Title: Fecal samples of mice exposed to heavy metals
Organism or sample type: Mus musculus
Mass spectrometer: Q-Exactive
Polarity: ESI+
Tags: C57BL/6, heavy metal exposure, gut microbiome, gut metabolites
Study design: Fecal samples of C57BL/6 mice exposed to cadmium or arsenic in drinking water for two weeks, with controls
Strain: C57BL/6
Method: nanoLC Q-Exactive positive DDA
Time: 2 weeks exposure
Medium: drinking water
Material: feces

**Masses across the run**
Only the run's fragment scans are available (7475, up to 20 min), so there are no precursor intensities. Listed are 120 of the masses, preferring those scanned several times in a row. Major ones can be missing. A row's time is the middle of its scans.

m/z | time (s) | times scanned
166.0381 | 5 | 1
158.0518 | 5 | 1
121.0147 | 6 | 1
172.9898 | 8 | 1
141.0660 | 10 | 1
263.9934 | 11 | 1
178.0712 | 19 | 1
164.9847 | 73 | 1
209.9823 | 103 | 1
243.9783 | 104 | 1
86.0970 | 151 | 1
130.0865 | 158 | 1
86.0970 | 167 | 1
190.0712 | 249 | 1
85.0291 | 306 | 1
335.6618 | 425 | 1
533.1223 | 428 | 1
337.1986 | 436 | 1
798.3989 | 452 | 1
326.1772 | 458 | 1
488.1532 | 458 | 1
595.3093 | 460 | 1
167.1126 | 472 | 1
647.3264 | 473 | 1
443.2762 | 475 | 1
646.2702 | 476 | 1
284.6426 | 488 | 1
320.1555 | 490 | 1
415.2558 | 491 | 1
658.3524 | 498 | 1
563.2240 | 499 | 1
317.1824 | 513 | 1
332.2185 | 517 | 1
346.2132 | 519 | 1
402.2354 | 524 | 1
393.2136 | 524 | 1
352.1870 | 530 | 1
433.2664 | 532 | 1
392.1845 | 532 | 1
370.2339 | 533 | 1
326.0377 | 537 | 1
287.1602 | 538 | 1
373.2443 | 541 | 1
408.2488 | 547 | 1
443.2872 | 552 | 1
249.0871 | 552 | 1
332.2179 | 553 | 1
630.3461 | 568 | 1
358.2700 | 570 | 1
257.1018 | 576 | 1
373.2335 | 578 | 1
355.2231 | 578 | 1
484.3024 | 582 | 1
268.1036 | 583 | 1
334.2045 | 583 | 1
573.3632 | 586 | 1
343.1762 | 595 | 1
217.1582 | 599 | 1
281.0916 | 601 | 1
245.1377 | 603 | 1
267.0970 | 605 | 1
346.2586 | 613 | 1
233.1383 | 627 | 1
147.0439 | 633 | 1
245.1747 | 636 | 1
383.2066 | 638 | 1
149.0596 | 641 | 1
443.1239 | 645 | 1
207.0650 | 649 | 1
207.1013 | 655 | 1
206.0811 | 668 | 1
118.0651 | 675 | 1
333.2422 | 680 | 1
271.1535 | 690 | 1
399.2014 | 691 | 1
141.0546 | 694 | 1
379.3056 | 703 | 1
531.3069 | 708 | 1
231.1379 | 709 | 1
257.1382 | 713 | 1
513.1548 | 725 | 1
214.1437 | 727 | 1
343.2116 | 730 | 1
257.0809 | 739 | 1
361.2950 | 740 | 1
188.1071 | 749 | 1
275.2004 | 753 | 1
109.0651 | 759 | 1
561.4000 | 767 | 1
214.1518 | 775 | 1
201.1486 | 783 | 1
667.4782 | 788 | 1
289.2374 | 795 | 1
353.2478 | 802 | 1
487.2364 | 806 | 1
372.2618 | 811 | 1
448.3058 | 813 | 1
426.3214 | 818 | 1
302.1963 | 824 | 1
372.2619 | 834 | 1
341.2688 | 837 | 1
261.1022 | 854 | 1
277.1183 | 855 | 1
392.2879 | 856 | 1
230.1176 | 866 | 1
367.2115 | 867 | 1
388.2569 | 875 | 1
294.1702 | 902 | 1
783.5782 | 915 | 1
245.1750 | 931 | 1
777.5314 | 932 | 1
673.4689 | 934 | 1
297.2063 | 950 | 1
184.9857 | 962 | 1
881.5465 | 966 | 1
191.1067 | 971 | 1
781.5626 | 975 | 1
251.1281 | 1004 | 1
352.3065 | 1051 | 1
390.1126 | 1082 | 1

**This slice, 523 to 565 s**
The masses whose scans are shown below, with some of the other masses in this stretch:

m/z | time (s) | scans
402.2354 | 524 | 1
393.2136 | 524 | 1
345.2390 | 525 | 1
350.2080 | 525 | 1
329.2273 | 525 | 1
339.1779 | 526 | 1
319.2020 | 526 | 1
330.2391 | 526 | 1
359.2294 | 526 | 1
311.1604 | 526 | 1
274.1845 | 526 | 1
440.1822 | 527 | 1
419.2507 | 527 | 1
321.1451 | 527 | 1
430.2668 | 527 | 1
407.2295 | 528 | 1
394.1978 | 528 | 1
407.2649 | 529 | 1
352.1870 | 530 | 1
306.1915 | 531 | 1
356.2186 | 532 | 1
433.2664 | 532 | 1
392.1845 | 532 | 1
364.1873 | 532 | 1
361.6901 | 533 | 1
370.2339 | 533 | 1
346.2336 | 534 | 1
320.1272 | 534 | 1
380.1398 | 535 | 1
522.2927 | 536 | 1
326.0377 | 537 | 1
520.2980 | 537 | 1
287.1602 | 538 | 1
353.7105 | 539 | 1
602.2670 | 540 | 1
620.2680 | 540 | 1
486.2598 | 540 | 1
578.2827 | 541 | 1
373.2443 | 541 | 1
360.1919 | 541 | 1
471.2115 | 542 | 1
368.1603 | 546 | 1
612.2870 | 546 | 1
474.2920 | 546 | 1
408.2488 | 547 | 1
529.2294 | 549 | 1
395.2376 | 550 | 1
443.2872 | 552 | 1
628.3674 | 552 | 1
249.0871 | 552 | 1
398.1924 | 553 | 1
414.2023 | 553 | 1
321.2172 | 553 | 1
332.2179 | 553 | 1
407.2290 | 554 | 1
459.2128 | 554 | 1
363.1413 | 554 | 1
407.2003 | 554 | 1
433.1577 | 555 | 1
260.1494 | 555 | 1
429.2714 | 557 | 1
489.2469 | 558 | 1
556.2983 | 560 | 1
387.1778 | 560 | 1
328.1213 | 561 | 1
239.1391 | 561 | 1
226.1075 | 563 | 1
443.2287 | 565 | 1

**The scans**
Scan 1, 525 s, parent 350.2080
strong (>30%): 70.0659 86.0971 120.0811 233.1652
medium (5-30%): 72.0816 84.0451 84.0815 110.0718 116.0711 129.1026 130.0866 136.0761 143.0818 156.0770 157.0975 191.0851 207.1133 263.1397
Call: C18H28N3O4+; most likely C18H27N3O4 as [M+H]+. No structure assigned. Confidence 0.96.
Annotated peaks: 70.0659 C4H8N+; 72.0816 C4H10N+; 84.0451 C4H6NO+; 84.0815 C5H10N+; 86.0971 C5H12N+; 110.0718 C5H8N3+; 116.0711 C5H10NO2+; 120.0811 C8H10N+; 129.1026 C6H13N2O+; 130.0866 C6H12NO2+; 136.0761 C8H10NO+; 143.0818 C6H11N2O2+; 156.0770 C6H10N3O2+; 157.0975 C7H13N2O2+; 207.1133 C11H15N2O2+; 233.1652 C14H21N2O+; 263.1397 C14H19N2O3+ (C4H9NO lost)
Structure candidates for C18H27N3O4 [M+H]+, most likely first: Leu-Ala-Phe, CC(C)CC(N)C(=O)NC(C)C(=O)NC(Cc1ccccc1)C(=O)O (0.10); Ile-Ala-Phe, CCC(C)C(N)C(=O)NC(C)C(=O)NC(Cc1ccccc1)C(=O)O (0.03); not listed (0.87)

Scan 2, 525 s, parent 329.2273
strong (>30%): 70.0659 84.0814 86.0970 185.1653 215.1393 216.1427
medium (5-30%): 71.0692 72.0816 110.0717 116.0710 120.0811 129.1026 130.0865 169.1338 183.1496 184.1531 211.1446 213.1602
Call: Low-mass fragments fit 120.0811 C8H10N+, 116.0710 C5H10NO2+, 110.0717 C5H8N3+, 86.0970 C5H12N+, 84.0814 C5H10N+, 72.0816 C4H10N+, 70.0659 C4H8N+. Commonly read as 120.0811 (phenylalanine immonium), 86.0970 (leucine or isoleucine immonium), 84.0814 (lysine or pipecolate immonium), though other structures fit.

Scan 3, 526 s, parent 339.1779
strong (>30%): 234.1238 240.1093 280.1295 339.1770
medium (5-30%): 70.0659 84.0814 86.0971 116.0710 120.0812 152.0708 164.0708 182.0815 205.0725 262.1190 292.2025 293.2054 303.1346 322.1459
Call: Low-mass fragments fit 120.0812 C8H10N+, 116.0710 C5H10NO2+, 86.0971 C5H12N+, 84.0814 C5H10N+, 70.0659 C4H8N+.

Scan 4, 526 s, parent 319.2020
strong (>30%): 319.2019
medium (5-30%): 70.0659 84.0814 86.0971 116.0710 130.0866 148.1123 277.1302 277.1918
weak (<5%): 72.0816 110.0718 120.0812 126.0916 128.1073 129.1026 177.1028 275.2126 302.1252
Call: Ion formula probably C18H27N2O3+. This scan alone may not settle the call. Confidence 0.87.
Annotated peaks: 70.0659 C4H8N+; 72.0816 C4H10N+; 84.0814 C5H10N+; 86.0971 C5H12N+; 116.0710 C5H10NO2+; 120.0812 C8H10N+; 126.0916 C7H12NO+; 128.1073 C7H14NO+; 129.1026 C6H13N2O+; 130.0866 C6H12NO2+; 148.1123 C10H14N+; 177.1028 C10H13N2O+; 275.2126 C17H27N2O+ (CO2 lost); 277.1918 C16H25N2O2+ (C2H2O lost); 319.2019 C18H27N2O3+ precursor

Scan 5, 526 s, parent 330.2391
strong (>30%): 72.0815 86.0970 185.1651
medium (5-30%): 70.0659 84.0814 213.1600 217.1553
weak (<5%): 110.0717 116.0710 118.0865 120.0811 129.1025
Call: C16H32N3O4+; most likely C16H31N3O4 as [M+H]+. No structure assigned. Confidence 0.99.
Annotated peaks: 70.0659 C4H8N+; 72.0815 C4H10N+; 84.0814 C5H10N+; 86.0970 C5H12N+; 185.1651 C10H21N2O+; 213.1600 C11H21N2O2+; 217.1553 C10H21N2O3+
Structure candidates for C16H31N3O4 [M+H]+, most likely first: Leu-Val-Val, CC(C)CC(N)C(=O)NC(C(=O)NC(C(=O)O)C(C)C)C(C)C (0.11); Ile-Val-Val, CCC(C)C(N)C(=O)NC(C(=O)NC(C(=O)O)C(C)C)C(C)C (0.05); Val-Ile-Val, CCC(C)C(NC(=O)C(N)C(C)C)C(=O)NC(C(=O)O)C(C)C (0.05); Val-Leu-Val, CC(C)CC(NC(=O)C(N)C(C)C)C(=O)NC(C(=O)O)C(C)C (0.03); not listed (0.76)

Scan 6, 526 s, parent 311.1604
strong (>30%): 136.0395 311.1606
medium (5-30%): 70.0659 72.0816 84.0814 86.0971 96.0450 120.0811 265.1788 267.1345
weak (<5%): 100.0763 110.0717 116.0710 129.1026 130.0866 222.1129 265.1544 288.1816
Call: Ion formula probably C15H23N2O5+. Another ion of the same compound would help confirm this. Confidence 0.66.
Annotated peaks: 70.0659 C4H8N+; 72.0816 C4H10N+; 84.0814 C5H10N+; 86.0971 C5H12N+; 96.0450 C5H6NO+; 120.0811 C8H10N+; 136.0395 C7H6NO2+; 267.1345 C13H19N2O4+ (C2H4O lost); 311.1606 C15H23N2O5+ precursor

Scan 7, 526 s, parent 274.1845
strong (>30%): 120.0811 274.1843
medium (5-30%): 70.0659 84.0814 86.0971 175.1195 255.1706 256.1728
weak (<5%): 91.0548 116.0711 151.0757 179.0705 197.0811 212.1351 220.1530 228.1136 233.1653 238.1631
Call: Ion formula probably C13H25N2O4+. The selected precursor is its M+1 isotope peak. Confidence 0.53.

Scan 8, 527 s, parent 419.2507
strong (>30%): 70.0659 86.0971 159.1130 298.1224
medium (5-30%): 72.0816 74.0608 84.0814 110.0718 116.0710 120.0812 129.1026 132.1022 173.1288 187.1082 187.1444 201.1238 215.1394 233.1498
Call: C18H35N4O7+; most likely C18H34N4O7 as [M+H]+. No structure assigned. This scan alone may not settle the call. Confidence 0.73.
Annotated peaks: 70.0659 C4H8N+; 72.0816 C4H10N+; 74.0608 C3H8NO+; 84.0814 C5H10N+; 86.0971 C5H12N+; 110.0718 C5H8N3+; 116.0710 C5H10NO2+; 120.0812 C8H10N+; 129.1026 C6H13N2O+; 132.1022 C6H14NO2+; 159.1130 C7H15N2O2+; 173.1288 C8H17N2O2+; 187.1082 C8H15N2O3+; 187.1444 C9H19N2O2+; 201.1238 C9H17N2O3+; 215.1394 C10H19N2O3+; 233.1498 C10H21N2O4+

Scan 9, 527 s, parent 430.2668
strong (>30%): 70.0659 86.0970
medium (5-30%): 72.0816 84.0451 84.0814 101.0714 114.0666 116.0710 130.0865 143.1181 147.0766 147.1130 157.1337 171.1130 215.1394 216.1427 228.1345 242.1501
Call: Ion formula probably C19H36N5O6+. Confidence 0.56.
Annotated peaks: 70.0659 C4H8N+; 72.0816 C4H10N+; 84.0451 C4H6NO+; 84.0814 C5H10N+; 86.0970 C5H12N+; 101.0714 C4H9N2O+; 114.0666 C4H8N3O+; 116.0710 C5H10NO2+; 130.0865 C6H12NO2+; 143.1181 C7H15N2O+; 147.0766 C5H11N2O3+; 147.1130 C6H15N2O2+; 157.1337 C8H17N2O+; 171.1130 C8H15N2O2+; 215.1394 C10H19N2O3+; 228.1345 C10H18N3O3+; 242.1501 C11H20N3O3+

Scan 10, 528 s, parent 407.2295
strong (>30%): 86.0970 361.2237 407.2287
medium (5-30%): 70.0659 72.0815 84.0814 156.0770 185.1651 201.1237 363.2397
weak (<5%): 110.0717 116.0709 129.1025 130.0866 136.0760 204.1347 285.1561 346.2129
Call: Mass differences fit CO2 to 363.2397, CH2O2 to 361.2237. Formula candidates: C20H31N4O5+, score 0.52. The first would be C20H30N4O5 as [M+H]+. If C20H31N4O5+: peaks explained: 363.2397 C19H31N4O3+, 361.2237 C19H29N4O3+, 346.2129 C19H28N3O3+, 285.1561 C12H21N4O4+, 204.1347 C8H18N3O3+, 201.1237 C9H17N2O3+, 185.1651 C10H21N2O+, 156.0770 C6H10N3O2+, 136.0760 C8H10NO+, 130.0866 C6H12NO2+, 129.1025 C6H13N2O+, 116.0709 C5H10NO2+, 110.0717 C5H8N3+, 86.0970 C5H12N+, 84.0814 C5H10N+, 72.0815 C4H10N+, 70.0659 C4H8N+.

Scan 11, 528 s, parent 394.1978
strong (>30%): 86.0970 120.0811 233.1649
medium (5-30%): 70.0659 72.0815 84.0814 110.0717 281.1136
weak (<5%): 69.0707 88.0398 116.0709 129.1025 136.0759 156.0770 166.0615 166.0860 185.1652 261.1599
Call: [M+H]+ of C19H27N3O6; a weak lead is Ile-Phe-Asp, CCC(C)C(N)C(=O)NC(Cc1ccccc1)C(=O)NC(CC(=O)O)C(=O)O or something close to it. Confidence 0.51. Class: Carboxylic acids and derivatives.
Annotated peaks: 70.0659 C4H8N+; 72.0815 C4H10N+; 84.0814 C5H10N+; 86.0970 C5H12N+; 110.0717 C5H8N3+; 116.0709 C5H10NO2+; 120.0811 C8H10N+; 156.0770 C6H10N3O2+; 233.1649 C14H21N2O+; 261.1599 C15H21N2O2+; 281.1136 C13H17N2O5+

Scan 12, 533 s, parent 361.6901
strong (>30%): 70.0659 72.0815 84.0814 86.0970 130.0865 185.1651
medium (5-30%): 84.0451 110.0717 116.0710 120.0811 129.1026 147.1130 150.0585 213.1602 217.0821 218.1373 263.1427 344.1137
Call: Low-mass fragments fit 147.1130 C6H15N2O2+, 120.0811 C8H10N+, 116.0710 C5H10NO2+, 110.0717 C5H8N3+, 86.0970 C5H12N+, 84.0814 C5H10N+, 84.0451 C4H6NO+, 72.0815 C4H10N+, 70.0659 C4H8N+. Commonly read as 120.0811 (phenylalanine immonium), 86.0970 (leucine or isoleucine immonium), 84.0814 (lysine or pipecolate immonium), though other structures fit.

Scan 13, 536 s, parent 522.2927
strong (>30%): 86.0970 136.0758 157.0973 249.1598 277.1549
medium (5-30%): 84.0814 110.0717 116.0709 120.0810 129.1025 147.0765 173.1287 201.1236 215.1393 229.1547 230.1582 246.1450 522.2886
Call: Ion formula probably C25H40N5O7+. Confidence 0.76.
Annotated peaks: 84.0814 C5H10N+; 86.0970 C5H12N+; 110.0717 C5H8N3+; 116.0709 C5H10NO2+; 120.0810 C8H10N+; 129.1025 C6H13N2O+; 136.0758 C8H10NO+; 147.0765 C5H11N2O3+; 157.0973 C7H13N2O2+; 173.1287 C8H17N2O2+; 201.1236 C9H17N2O3+; 215.1393 C10H19N2O3+; 229.1547 C11H21N2O3+; 246.1450 C10H20N3O4+; 249.1598 C14H21N2O2+; 277.1549 C15H21N2O3+; 522.2886 C25H40N5O7+ precursor

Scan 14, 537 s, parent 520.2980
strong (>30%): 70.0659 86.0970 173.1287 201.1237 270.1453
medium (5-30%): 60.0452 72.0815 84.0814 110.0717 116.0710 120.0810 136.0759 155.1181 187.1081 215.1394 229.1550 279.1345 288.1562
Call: C22H42N5O9+; most likely C22H41N5O9 as [M+H]+. No structure assigned. Confidence 0.75.
Annotated peaks: 60.0452 C2H6NO+; 70.0659 C4H8N+; 72.0815 C4H10N+; 84.0814 C5H10N+; 86.0970 C5H12N+; 110.0717 C5H8N3+; 116.0710 C5H10NO2+; 120.0810 C8H10N+; 136.0759 C8H10NO+; 155.1181 C8H15N2O+; 173.1287 C8H17N2O2+; 187.1081 C8H15N2O3+; 201.1237 C9H17N2O3+; 215.1394 C10H19N2O3+; 229.1550 C11H21N2O3+; 270.1453 C12H20N3O4+; 279.1345 C14H19N2O4+; 288.1562 C12H22N3O5+

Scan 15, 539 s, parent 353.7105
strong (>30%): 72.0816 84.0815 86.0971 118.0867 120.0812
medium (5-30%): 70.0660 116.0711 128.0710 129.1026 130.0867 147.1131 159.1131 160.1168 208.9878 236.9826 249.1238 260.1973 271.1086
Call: Low-mass fragments fit 147.1131 C6H15N2O2+, 130.0867 C6H12NO2+, 129.1026 C6H13N2O+, 128.0710 C6H10NO2+, 120.0812 C8H10N+, 118.0867 C5H12NO2+, 116.0711 C5H10NO2+, 86.0971 C5H12N+, 84.0815 C5H10N+, 72.0816 C4H10N+, 70.0660 C4H8N+. Commonly read as 120.0812 (phenylalanine immonium), 86.0971 (leucine or isoleucine immonium), 84.0815 (lysine or pipecolate immonium), though other structures fit.

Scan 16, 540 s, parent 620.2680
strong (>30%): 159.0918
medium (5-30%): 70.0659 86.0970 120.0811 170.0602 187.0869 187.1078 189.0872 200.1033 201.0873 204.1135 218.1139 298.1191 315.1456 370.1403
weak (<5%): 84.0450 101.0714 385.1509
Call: Low-mass fragments fit 159.0918 C10H11N2+, 120.0811 C8H10N+, 86.0970 C5H12N+, 70.0659 C4H8N+. Commonly read as 159.0918 (tryptophan immonium), though other structures fit.

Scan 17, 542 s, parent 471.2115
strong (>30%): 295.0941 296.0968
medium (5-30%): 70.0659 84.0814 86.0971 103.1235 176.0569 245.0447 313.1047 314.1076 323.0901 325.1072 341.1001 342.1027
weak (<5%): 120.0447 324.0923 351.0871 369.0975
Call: Low-mass fragments fit 103.1235 C5H15N2+, 86.0971 C5H12N+, 84.0814 C5H10N+, 70.0659 C4H8N+. Commonly read as 86.0971 (leucine or isoleucine immonium), though other structures fit.

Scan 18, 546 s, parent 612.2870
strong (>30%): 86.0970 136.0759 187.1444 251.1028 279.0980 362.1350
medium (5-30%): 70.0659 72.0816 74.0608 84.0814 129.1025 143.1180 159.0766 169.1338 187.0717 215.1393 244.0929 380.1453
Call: Low-mass fragments fit 159.0766 C6H11N2O3+, 86.0970 C5H12N+, 84.0814 C5H10N+, 74.0608 C3H8NO+, 72.0816 C4H10N+, 70.0659 C4H8N+. Commonly read as 86.0970 (leucine or isoleucine immonium), 84.0814 (lysine or pipecolate immonium), 70.0659 (proline immonium), though other structures fit.

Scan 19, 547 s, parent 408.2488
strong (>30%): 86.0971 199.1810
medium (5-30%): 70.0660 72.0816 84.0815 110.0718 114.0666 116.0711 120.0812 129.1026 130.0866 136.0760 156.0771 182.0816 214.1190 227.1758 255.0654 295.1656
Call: [M+H]+ of C21H33N3O5; a weak lead is Leu-Ile-Tyr, CCC(C)C(NC(=O)C(N)CC(C)C)C(=O)NC(Cc1ccc(O)cc1)C(=O)O or something close to it. Confidence 0.52. Class: Polypeptides.
Annotated peaks: 70.0660 C4H8N+; 72.0816 C4H10N+; 84.0815 C5H10N+; 86.0971 C5H12N+; 110.0718 C5H8N3+; 114.0666 C4H8N3O+; 116.0711 C5H10NO2+; 120.0812 C8H10N+; 129.1026 C6H13N2O+; 130.0866 C6H12NO2+; 136.0760 C8H10NO+; 156.0771 C6H10N3O2+; 182.0816 C9H12NO3+; 199.1810 C11H23N2O+; 214.1190 C9H16N3O3+; 227.1758 C12H23N2O2+; 295.1656 C15H23N2O4+
Structure candidates for C21H33N3O5 [M+H]+, most likely first: Leu-Ile-Tyr, CCC(C)C(NC(=O)C(N)CC(C)C)C(=O)NC(Cc1ccc(O)cc1)C(=O)O (0.03); Leu-Leu-Tyr, CC(C)CC(N)C(=O)NC(CC(C)C)C(=O)NC(Cc1ccc(O)cc1)C(=O)O (0.03); Ile-Ile-Tyr, CCC(C)C(N)C(=O)NC(C(=O)NC(Cc1ccc(O)cc1)C(=O)O)C(C)CC (0.03); Ile-Leu-Tyr, CCC(C)C(N)C(=O)NC(CC(C)C)C(=O)NC(Cc1ccc(O)cc1)C(=O)O (0.03); not listed (0.88)

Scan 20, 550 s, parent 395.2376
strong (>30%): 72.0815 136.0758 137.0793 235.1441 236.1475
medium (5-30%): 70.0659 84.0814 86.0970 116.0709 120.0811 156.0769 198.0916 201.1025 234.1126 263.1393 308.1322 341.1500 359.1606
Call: Low-mass fragments fit 156.0769 C6H10N3O2+, 120.0811 C8H10N+, 116.0709 C5H10NO2+, 86.0970 C5H12N+, 84.0814 C5H10N+, 72.0815 C4H10N+, 70.0659 C4H8N+. Commonly read as 86.0970 (leucine or isoleucine immonium), though other structures fit.

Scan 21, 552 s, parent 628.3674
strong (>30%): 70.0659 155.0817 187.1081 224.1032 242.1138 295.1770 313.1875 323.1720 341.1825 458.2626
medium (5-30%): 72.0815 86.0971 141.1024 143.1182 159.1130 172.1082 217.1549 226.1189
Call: Low-mass fragments fit 172.1082 C7H14N3O2+, 86.0971 C5H12N+, 72.0815 C4H10N+, 70.0659 C4H8N+. Commonly read as 86.0971 (leucine or isoleucine immonium), 70.0659 (proline immonium), though other structures fit.

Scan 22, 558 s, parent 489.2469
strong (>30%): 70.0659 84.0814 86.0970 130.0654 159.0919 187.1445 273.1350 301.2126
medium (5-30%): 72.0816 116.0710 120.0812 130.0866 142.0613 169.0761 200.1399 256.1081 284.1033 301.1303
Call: Low-mass fragments fit 159.0919 C10H11N2+, 142.0613 C5H8N3O2+, 130.0654 C9H8N+, 120.0812 C8H10N+, 116.0710 C5H10NO2+, 86.0970 C5H12N+, 84.0814 C5H10N+, 72.0816 C4H10N+, 70.0659 C4H8N+. Commonly read as 159.0919 (tryptophan immonium), 130.0654 (indole methylene), 86.0970 (leucine or isoleucine immonium), though other structures fit.

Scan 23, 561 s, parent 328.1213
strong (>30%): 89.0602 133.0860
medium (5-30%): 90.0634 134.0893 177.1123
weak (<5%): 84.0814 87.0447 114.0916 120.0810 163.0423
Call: Formula candidates: C15H22NO5S+, score 0.83. The first would be C15H21NO5S as [M+H]+. If C15H22NO5S+: assigned product ions: 177.1123 C8H17O4+, 133.0860 C6H13O3+, 114.0916 C6H12NO+, 89.0602 C4H9O2+.

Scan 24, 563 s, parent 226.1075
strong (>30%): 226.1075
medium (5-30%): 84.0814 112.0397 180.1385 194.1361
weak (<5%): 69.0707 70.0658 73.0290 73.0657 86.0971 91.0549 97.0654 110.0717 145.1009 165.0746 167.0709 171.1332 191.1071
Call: Ion formula probably C11H16NO4+. Confidence 0.85.
Annotated peaks: 69.0707 C5H9+; 70.0658 C4H8N+; 73.0290 C3H5O2+; 73.0657 C4H9O+; 84.0814 C5H10N+; 86.0971 C5H12N+; 91.0549 C7H7+; 97.0654 C6H9O+; 112.0397 C5H6NO2+; 167.0709 C9H11O3+ (C2H5NO lost); 226.1075 C11H16NO4+ precursor

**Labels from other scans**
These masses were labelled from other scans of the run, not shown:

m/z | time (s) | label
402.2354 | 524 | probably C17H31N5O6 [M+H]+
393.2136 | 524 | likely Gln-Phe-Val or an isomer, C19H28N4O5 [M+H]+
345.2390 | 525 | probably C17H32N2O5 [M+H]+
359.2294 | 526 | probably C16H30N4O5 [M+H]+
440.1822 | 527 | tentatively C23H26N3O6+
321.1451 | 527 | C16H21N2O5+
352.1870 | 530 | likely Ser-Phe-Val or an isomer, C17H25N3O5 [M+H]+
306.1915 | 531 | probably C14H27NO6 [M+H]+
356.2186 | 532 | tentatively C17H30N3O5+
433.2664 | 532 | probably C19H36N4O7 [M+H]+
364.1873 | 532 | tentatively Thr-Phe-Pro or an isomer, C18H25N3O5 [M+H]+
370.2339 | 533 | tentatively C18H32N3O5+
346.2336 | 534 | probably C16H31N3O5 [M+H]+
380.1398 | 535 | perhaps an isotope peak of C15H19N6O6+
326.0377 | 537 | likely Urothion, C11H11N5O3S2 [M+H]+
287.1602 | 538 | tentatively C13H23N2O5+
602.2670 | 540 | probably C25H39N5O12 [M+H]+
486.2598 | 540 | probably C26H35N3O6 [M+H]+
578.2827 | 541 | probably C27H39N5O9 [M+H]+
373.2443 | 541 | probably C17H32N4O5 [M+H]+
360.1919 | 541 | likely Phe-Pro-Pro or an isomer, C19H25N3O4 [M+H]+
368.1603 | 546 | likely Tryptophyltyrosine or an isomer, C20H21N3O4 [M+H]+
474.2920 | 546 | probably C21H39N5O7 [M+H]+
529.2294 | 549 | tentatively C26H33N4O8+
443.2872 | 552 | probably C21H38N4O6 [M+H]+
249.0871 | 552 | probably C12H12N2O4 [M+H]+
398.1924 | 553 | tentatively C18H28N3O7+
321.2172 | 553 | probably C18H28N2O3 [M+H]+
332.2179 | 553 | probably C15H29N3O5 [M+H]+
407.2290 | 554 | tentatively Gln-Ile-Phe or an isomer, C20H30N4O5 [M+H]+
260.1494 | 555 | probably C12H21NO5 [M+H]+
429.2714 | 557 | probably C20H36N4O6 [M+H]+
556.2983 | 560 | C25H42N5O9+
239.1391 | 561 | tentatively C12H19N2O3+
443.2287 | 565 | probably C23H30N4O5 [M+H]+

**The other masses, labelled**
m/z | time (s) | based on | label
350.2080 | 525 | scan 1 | probably C18H27N3O4 [M+H]+
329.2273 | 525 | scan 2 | unassigned
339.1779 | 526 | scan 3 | unassigned
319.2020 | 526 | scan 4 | tentatively C18H27N2O3+
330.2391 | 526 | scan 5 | probably C16H31N3O4 [M+H]+
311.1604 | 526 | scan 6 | tentatively C15H23N2O5+
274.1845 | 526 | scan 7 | perhaps an isotope peak of C13H25N2O4+
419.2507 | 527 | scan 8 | probably C18H34N4O7 [M+H]+
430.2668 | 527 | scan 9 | tentatively C19H36N5O6+
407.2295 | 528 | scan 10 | unassigned
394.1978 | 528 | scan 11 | tentatively Ile-Phe-Asp or an isomer, C19H27N3O6 [M+H]+
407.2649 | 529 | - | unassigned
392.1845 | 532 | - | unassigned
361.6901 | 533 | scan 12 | unassigned
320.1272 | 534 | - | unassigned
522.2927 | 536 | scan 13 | tentatively C25H40N5O7+
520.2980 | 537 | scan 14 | probably C22H41N5O9 [M+H]+
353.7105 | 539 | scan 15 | unassigned
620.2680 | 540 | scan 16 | unassigned
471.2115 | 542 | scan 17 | unassigned
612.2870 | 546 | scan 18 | unassigned
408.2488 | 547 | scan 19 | tentatively Leu-Ile-Tyr or an isomer, C21H33N3O5 [M+H]+
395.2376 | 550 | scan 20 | unassigned
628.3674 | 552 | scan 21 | unassigned
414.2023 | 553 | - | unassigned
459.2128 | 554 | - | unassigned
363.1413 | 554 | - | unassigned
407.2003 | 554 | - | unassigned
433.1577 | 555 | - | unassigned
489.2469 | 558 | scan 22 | unassigned
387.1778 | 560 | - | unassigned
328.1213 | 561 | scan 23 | unassigned
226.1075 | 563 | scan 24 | tentatively C11H16NO4+